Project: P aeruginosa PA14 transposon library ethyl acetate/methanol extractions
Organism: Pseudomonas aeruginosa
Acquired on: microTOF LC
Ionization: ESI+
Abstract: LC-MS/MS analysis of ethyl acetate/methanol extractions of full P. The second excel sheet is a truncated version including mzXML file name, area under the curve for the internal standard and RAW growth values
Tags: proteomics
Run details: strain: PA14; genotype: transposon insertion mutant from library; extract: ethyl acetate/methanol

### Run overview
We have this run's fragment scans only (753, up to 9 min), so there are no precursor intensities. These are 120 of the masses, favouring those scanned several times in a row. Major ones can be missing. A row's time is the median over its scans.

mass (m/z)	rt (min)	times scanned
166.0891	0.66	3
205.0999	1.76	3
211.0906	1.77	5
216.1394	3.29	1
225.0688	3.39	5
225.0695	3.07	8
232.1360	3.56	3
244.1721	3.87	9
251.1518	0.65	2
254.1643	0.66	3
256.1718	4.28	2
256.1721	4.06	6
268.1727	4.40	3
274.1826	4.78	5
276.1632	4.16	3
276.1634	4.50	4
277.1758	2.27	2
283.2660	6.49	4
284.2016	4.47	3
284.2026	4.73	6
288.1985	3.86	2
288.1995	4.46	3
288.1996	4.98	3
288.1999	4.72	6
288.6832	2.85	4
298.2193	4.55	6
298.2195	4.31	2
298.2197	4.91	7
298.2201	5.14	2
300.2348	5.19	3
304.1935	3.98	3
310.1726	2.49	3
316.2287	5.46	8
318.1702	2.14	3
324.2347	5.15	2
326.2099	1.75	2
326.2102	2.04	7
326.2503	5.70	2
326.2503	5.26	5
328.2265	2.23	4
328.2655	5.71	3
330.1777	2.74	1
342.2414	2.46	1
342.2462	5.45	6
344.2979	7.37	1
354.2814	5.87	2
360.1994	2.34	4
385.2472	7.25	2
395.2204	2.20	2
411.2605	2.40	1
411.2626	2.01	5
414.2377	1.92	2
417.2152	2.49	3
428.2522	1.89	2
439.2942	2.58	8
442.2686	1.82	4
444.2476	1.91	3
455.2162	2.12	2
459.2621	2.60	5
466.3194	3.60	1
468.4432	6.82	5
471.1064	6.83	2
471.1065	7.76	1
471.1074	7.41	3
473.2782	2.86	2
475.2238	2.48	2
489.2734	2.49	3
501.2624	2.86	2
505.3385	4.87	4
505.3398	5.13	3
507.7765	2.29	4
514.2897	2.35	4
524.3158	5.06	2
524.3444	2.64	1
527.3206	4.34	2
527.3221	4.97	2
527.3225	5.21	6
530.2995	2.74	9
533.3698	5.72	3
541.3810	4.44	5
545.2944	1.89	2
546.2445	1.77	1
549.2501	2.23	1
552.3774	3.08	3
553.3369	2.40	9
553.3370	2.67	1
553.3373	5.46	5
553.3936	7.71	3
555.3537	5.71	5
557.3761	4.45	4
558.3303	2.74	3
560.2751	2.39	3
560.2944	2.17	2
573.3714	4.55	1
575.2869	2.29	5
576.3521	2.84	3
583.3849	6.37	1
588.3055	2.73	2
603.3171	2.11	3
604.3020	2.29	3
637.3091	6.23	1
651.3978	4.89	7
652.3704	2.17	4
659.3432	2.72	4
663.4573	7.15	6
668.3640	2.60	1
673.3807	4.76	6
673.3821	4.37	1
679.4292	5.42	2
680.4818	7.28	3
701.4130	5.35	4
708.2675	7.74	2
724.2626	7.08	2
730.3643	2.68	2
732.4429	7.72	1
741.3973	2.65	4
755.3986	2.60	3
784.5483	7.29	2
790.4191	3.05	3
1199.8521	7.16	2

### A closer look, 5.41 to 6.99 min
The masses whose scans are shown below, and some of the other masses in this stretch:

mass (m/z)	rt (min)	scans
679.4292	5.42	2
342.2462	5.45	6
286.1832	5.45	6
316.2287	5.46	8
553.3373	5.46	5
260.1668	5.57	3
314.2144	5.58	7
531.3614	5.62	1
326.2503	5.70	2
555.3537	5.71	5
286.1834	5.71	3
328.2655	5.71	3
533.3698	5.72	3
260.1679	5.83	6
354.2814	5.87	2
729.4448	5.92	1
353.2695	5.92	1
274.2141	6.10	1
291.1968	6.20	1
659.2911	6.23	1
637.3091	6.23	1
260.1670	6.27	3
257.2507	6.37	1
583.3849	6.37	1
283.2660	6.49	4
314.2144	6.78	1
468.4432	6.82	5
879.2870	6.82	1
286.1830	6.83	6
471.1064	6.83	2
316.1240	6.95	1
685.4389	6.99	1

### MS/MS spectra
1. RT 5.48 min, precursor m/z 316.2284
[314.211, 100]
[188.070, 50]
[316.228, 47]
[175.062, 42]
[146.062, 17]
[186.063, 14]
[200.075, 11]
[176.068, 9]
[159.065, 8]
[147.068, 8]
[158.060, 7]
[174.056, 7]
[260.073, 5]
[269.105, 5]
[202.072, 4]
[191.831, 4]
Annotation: Tentative composition C20H30NO2+. This scan alone may not settle the call.

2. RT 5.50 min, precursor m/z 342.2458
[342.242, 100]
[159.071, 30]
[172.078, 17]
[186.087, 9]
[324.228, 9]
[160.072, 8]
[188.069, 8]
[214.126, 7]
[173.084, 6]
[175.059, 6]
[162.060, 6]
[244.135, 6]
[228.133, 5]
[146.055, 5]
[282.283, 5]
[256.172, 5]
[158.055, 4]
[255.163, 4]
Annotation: Tentative composition C22H32NO2+. This scan alone may not settle the call.

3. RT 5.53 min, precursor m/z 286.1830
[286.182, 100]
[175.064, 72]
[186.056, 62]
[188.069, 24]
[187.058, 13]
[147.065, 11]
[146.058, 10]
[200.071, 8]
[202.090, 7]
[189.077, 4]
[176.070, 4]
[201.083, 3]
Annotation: Reads as calcium adduct ion (CaC15H29NNa+). (p = 0.79)

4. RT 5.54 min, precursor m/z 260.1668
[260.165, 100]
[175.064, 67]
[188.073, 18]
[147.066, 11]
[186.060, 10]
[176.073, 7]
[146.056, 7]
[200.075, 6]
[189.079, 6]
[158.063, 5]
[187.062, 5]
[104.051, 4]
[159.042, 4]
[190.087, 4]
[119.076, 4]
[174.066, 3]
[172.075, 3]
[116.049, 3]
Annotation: Ion C16H22NO2+, likely [M+H]+ of C16H21NO2; structure open. (p = 0.75).
Structure candidates for C16H21NO2 [M+H]+, most likely first: 2-heptyl-3-hydroxy-4(1H)-Quinolone, CCCCCCCc1nc2ccccc2c(O)c1O: 37%; not listed: 63%
Peak formulas, by exact mass: 104.051 = C7H6N+; 116.049 = C8H6N+; 159.042 = C10H7O2+; 172.075 = C11H10NO+ (loss of C5H12O); 190.087 = C11H12NO2+ (loss of C5H10); 260.165 = C16H22NO2+ (precursor)

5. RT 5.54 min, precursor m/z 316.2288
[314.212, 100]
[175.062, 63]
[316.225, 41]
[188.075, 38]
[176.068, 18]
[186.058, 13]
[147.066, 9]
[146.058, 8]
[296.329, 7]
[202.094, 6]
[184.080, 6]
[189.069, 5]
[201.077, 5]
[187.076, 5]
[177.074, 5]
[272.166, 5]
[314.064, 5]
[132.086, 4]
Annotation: Reads as calcium adduct ion (CaC17H35NNa+). (p = 0.68)

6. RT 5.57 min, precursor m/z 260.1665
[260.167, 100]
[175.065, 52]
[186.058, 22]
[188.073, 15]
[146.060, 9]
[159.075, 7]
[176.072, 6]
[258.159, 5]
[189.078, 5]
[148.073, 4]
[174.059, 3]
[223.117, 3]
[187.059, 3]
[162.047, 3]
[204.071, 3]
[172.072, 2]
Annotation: Tentative composition C16H22NO2+. This scan alone may not settle the call.

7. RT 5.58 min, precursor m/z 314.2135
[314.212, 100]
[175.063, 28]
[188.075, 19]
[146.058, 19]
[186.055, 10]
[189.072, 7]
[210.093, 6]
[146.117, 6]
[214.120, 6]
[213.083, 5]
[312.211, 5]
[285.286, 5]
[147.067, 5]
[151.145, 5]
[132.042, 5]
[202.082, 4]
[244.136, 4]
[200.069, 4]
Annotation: Tentative composition C20H28NO2+.

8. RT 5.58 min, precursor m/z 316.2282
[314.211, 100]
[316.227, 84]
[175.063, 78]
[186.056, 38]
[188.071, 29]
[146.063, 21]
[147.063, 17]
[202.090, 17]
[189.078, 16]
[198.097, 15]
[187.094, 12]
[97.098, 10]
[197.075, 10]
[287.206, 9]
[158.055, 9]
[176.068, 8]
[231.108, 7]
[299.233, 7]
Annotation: Reads as calcium adduct ion (CaC17H35NNa+). (p = 0.68)

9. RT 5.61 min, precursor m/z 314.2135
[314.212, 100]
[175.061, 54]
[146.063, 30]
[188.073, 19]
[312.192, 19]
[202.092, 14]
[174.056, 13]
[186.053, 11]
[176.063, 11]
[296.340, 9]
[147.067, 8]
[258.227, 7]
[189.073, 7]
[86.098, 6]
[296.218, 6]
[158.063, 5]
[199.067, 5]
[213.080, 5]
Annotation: Reads as metal adduct ion. (p = 0.77)

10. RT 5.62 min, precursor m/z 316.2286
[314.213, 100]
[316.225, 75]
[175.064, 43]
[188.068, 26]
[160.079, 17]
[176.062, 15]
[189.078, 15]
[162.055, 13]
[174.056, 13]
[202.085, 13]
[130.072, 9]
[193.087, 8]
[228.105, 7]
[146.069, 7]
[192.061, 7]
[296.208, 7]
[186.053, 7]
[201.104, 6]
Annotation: Tentative composition C20H30NO2+. This scan alone may not settle the call.

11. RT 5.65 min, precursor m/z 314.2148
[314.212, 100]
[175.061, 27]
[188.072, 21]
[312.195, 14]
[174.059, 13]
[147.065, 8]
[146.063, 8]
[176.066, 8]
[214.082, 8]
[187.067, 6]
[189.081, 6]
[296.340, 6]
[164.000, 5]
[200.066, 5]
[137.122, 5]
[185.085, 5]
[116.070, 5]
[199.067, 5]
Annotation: Reads as metal adduct ion. (p = 0.77)

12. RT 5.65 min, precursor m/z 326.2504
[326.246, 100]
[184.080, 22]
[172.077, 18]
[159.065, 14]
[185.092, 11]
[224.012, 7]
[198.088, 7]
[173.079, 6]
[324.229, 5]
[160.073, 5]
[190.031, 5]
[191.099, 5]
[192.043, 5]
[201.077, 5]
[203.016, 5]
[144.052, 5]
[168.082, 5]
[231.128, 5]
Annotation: Tentative composition C22H32NO+. This scan alone may not settle the call.

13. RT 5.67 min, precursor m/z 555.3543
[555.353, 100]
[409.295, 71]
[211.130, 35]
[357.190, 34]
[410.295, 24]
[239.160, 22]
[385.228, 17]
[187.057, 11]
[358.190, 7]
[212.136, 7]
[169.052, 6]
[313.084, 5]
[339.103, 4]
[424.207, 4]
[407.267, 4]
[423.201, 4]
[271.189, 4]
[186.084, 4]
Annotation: [M+Na]+ of C28H52O9; a weak lead is CCCCCCCCCC(CC(=O)O)OC(=O)CC(CCCCCCC)OC1OC(C)C(O)C(O)C1O or something close to it. (p = 0.52).
Structure candidates for C28H52O9 [M+Na]+, most likely first: CCCCCCCCCC(CC(=O)O)OC(=O)CC(CCCCCCC)OC1OC(C)C(O)C(O)C1O: 40%; CCCCCCCCCC(CC(=O)OC(CCCCCCC)CC(=O)O)OC1OC(C)C(O)C(O)C1O: 15%; not listed: 45%
Peak formulas, by exact mass: 187.057 = C6H12NaO5+; 211.130 = C10H20NaO3+; 239.160 = C12H24NaO3+; 407.267 = C20H39O8+; 555.353 = C28H52NaO9+ (precursor)

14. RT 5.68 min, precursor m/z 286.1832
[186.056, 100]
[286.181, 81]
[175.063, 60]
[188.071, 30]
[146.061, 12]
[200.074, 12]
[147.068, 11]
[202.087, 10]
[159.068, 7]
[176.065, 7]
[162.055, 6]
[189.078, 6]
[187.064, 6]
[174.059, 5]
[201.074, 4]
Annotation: Reads as calcium adduct ion (CaC15H29NNa+). (p = 0.79)

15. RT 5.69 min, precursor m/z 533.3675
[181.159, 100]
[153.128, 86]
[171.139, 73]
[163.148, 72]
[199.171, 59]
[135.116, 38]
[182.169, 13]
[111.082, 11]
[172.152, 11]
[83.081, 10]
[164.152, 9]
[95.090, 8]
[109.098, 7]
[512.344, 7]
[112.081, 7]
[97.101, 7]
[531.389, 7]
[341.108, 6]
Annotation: Comes out with scan 13, and the two masses fit one molecule, C28H52O9, as [M+Na]+ there and [M+H]+ here. Without that clue: [M+H]+ of C28H52O9; a weak lead is CCCCCCCCCC(CC(=O)OC(CCCCCCC)CC(=O)O)OC1OC(C)C(O)C(O)C1O or something close to it. (p = 0.52). Likely class: Fatty Acyls.
Structure candidates for C28H52O9 [M+H]+, most likely first: CCCCCCCCCC(CC(=O)OC(CCCCCCC)CC(=O)O)OC1OC(C)C(O)C(O)C1O: 26%; CCCCCCCCCC(CC(=O)O)OC(=O)CC(CCCCCCC)OC1OC(C)C(O)C(O)C1O: 18%; not listed: 56%
Peak formulas, by exact mass: 97.101 = C7H13+; 111.082 = C7H11O+; 135.116 = C10H15+; 153.128 = C10H17O+; 163.148 = C12H19+; 171.139 = C10H19O2+; 181.159 = C12H21O+; 199.171 = C12H23O2+

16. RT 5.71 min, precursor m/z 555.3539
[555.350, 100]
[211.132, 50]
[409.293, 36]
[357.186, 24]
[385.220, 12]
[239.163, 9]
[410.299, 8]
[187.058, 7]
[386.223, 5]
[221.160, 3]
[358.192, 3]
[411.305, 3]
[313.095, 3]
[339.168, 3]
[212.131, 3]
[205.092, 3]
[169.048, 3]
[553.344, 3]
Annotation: [M+Na]+ of C28H52O9; a weak lead is CCCCCCCCCC(CC(=O)O)OC(=O)CC(CCCCCCC)OC1OC(C)C(O)C(O)C1O or something close to it. (p = 0.52). Likely class: Fatty Acyls.
Structure candidates for C28H52O9 [M+Na]+, most likely first: CCCCCCCCCC(CC(=O)O)OC(=O)CC(CCCCCCC)OC1OC(C)C(O)C(O)C1O: 40%; CCCCCCCCCC(CC(=O)OC(CCCCCCC)CC(=O)O)OC1OC(C)C(O)C(O)C1O: 15%; not listed: 45%
Peak formulas, by exact mass: 339.168 = C14H27O9+; 357.186 = C16H30NaO7+; 409.293 = C22H42NaO5+

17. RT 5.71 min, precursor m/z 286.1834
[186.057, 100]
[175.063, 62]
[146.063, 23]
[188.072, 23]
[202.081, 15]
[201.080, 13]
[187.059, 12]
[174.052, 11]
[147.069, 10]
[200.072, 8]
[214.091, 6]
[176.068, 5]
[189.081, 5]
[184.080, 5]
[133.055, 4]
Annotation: Reads as calcium adduct ion (CaC15H29NNa+). (p = 0.79)

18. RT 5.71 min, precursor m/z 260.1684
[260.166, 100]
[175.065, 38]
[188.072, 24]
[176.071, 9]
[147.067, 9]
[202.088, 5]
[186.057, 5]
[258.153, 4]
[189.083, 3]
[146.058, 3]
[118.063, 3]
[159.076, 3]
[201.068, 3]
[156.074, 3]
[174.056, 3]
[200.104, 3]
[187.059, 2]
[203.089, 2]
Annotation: Ion C16H22NO2+, likely [M+H]+ of C16H21NO2; structure open. (p = 0.75).
Structure candidates for C16H21NO2 [M+H]+, most likely first: 2-heptyl-3-hydroxy-4(1H)-Quinolone, CCCCCCCc1nc2ccccc2c(O)c1O: 25%; not listed: 75%
Peak formulas, by exact mass: 174.056 = C10H8NO2+ (loss of C6H14); 176.071 = C10H10NO2+ (loss of C6H12); 188.072 = C11H10NO2+ (loss of C5H12); 202.088 = C12H12NO2+ (loss of C4H10); 260.166 = C16H22NO2+ (precursor)

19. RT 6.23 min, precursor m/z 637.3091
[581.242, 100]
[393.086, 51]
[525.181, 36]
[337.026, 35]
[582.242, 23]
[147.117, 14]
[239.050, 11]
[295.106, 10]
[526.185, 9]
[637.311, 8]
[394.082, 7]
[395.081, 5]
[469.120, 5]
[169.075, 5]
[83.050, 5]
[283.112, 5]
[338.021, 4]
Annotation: Tentative composition C33H51O8P2+. (p = 0.58).
Structure candidates for C33H50O8P2 [M+H]+, most likely first: CC(C)(C)c1ccc(OP2(=O)OCC3(CO2)COP(=O)(Oc2ccc(C(C)(C)C)cc2C(C)(C)C)OC3)c(C(C)(C)C)c1: 47%; not listed: 53%
Peak formulas, by exact mass: 83.050 = C5H7O+; 147.117 = C11H15+; 393.086 = C15H23O8P2+; 395.081 = C18H21O6P2+; 469.120 = C21H27O8P2+; 525.181 = C25H35O8P2+; 581.242 = C29H43O8P2+ (loss of C4H8); 637.311 = C33H51O8P2+ (precursor)

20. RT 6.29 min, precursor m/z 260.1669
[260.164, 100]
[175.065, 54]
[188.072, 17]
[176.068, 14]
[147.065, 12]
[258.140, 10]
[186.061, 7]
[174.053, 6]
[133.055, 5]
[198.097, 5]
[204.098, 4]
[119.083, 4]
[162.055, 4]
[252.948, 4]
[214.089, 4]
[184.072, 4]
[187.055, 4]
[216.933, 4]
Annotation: Tentative composition C16H22NO2+.

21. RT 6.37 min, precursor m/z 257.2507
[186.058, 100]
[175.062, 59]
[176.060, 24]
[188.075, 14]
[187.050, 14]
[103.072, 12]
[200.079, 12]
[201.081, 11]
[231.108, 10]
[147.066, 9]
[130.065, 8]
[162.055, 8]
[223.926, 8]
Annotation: Tentative composition C16H33O2+. This scan alone may not settle the call. Much of the strong signal is not assigned to this ion.

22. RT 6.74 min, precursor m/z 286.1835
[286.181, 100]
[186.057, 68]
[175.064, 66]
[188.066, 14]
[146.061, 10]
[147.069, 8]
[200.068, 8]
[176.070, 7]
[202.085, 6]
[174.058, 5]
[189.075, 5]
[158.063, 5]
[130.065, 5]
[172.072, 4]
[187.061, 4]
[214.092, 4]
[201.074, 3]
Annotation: Reads as calcium adduct ion (CaC15H29NNa+). (p = 0.79)

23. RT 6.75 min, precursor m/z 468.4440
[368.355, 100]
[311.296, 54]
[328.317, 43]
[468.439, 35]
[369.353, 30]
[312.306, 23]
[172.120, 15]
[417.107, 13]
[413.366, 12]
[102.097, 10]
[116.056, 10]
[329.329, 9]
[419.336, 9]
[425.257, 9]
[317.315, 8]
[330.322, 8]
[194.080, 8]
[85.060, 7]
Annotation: [M+H]+ of C29H57NO3; a weak lead is CCCCCCCCCCCCCCCCCC(=O)OCCN1C(C)(C)CC(O)CC1(C)C or something close to it. This scan alone may not settle the call. (p = 0.70).
Peak formulas, by exact mass: 311.296 = C20H39O2+; 328.317 = C20H42NO2+; 368.355 = C23H46NO2+; 369.353 = C27H45+; 468.439 = C29H58NO3+ (precursor)

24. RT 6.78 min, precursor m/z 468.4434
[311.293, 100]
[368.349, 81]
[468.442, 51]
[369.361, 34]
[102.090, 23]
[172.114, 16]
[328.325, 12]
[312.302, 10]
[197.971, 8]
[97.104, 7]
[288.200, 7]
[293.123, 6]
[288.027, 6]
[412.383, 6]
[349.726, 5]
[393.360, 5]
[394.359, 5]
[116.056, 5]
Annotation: [M+H]+ of C29H57NO3; a weak lead is CCCCCCCCCCCCCCCCCC(=O)OCCN1C(C)(C)CC(O)CC1(C)C or something close to it. (p = 0.66).
Peak formulas, by exact mass: 102.090 = C5H12NO+; 311.293 = C20H39O2+; 328.325 = C20H42NO2+; 368.349 = C23H46NO2+; 412.383 = C25H50NO3+ (loss of C4H8); 468.442 = C29H58NO3+ (precursor)

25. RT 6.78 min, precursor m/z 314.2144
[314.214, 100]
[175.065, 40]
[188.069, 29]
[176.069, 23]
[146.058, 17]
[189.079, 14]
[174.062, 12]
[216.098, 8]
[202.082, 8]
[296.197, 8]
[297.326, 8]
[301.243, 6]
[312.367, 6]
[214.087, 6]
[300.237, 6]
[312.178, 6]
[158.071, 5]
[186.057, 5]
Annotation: Tentative composition C20H28NO2+. (p = 0.57).
Structure candidates for C20H27NO2 [M+H]+, most likely first: 1-methoxy-3-methyl-2-[(E)-non-2-enyl]quinolin-4-one, CCCCCCC=CCc1c(C)c(=O)c2ccccc2n1OC: 21%; 1-hydroxy-2-[(Z)-undec-4-enyl]quinolin-4-one, CCCCCCC=CCCCc1cc(=O)c2ccccc2n1O: 7%; not listed: 72%
Peak formulas, by exact mass: 146.058 = C9H8NO+; 176.069 = C10H10NO2+; 188.069 = C11H10NO2+; 214.087 = C13H12NO2+; 314.214 = C20H28NO2+ (precursor)

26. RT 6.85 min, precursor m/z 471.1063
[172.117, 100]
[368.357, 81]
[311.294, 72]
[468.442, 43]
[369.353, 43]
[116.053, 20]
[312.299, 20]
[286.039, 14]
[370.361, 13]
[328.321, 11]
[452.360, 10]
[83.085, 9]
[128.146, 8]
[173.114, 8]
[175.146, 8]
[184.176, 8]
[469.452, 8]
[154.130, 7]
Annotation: Tentative composition C26H16N4NaO4+. This ion alone may not settle the call. Much of the strong signal is not assigned to this ion.

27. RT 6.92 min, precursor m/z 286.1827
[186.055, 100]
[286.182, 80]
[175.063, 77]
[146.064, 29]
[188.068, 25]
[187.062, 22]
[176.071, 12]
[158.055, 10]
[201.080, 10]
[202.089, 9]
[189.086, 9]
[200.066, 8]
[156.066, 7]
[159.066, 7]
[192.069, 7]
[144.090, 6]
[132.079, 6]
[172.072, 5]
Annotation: Reads as calcium adduct ion (CaC15H29NNa+). (p = 0.79)

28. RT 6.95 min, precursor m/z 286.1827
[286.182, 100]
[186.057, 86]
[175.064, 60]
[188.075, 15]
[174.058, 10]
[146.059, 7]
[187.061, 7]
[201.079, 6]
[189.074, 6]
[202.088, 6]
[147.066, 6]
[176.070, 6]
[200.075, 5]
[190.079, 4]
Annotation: Reads as calcium adduct ion (CaC17H28N+). (p = 0.81)

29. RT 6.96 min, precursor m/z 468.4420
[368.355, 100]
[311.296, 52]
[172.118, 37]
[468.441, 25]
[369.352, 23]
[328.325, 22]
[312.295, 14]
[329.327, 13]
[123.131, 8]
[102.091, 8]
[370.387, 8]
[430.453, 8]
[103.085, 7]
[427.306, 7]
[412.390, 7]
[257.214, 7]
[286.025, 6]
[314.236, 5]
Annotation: [M+H]+ of C29H57NO3; a weak lead is CCCCCCCCCCCCCCCCCC(=O)OCCN1C(C)(C)CC(O)CC1(C)C or something close to it. (p = 0.60).
Peak formulas, by exact mass: 102.091 = C5H12NO+; 311.296 = C20H39O2+; 328.325 = C20H42NO2+; 368.355 = C23H46NO2+; 369.352 = C27H45+; 468.441 = C29H58NO3+ (precursor)

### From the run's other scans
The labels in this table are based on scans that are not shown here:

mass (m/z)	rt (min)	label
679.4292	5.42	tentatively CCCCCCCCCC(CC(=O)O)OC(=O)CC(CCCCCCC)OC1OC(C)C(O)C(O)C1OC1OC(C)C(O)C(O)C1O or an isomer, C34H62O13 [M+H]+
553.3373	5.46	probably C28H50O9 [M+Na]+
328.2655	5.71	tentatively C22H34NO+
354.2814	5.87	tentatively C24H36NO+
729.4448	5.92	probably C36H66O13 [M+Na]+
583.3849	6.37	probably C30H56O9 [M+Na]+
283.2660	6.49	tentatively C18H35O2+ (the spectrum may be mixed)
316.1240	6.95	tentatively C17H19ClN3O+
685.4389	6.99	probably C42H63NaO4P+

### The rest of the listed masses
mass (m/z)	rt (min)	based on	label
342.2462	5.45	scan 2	tentatively C22H32NO2+
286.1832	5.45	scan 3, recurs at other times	probably a calcium adduct ion (perhaps background, or a peak's tail)
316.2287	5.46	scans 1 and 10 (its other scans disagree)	tentatively C20H30NO2+
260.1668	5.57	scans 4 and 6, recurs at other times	probably C16H21NO2 [M+H]+ (perhaps background, or a peak's tail)
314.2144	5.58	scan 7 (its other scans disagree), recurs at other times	tentatively C20H28NO2+ (perhaps background, or a peak's tail)
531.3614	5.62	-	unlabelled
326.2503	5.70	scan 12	tentatively C22H32NO+
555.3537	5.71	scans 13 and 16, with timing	tentatively CCCCCCCCCC(CC(=O)O)OC(=O)CC(CCCCCCC)OC1OC(C)C(O)C(O)C1O or an isomer, C28H52O9 [M+Na]+, though it may just be [M+Na]+ of the molecule that gives 533.3698 (C28H52O9)
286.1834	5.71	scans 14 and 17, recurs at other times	probably a calcium adduct ion (perhaps background, or a peak's tail)
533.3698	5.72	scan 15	tentatively CCCCCCCCCC(CC(=O)OC(CCCCCCC)CC(=O)O)OC1OC(C)C(O)C(O)C1O or an isomer, C28H52O9 [M+H]+
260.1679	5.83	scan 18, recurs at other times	probably C16H21NO2 [M+H]+ (perhaps background, or a peak's tail)
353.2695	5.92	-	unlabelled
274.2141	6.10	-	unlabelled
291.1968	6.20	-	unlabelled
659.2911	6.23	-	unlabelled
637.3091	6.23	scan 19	tentatively C33H51O8P2+
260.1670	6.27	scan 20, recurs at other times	tentatively C16H22NO2+ (perhaps background, or a peak's tail)
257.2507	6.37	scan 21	tentatively C16H33O2+ (the spectrum may be mixed)
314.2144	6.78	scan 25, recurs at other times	tentatively C20H28NO2+ (perhaps background, or a peak's tail)
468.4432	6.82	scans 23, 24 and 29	tentatively CCCCCCCCCCCCCCCCCC(=O)OCCN1C(C)(C)CC(O)CC1(C)C or an isomer, C29H57NO3 [M+H]+, usually a lab contaminant
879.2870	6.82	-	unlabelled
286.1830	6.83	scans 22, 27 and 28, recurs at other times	probably a calcium adduct ion (perhaps background, or a peak's tail)
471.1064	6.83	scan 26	tentatively C26H16N4NaO4+ (the spectrum may be mixed)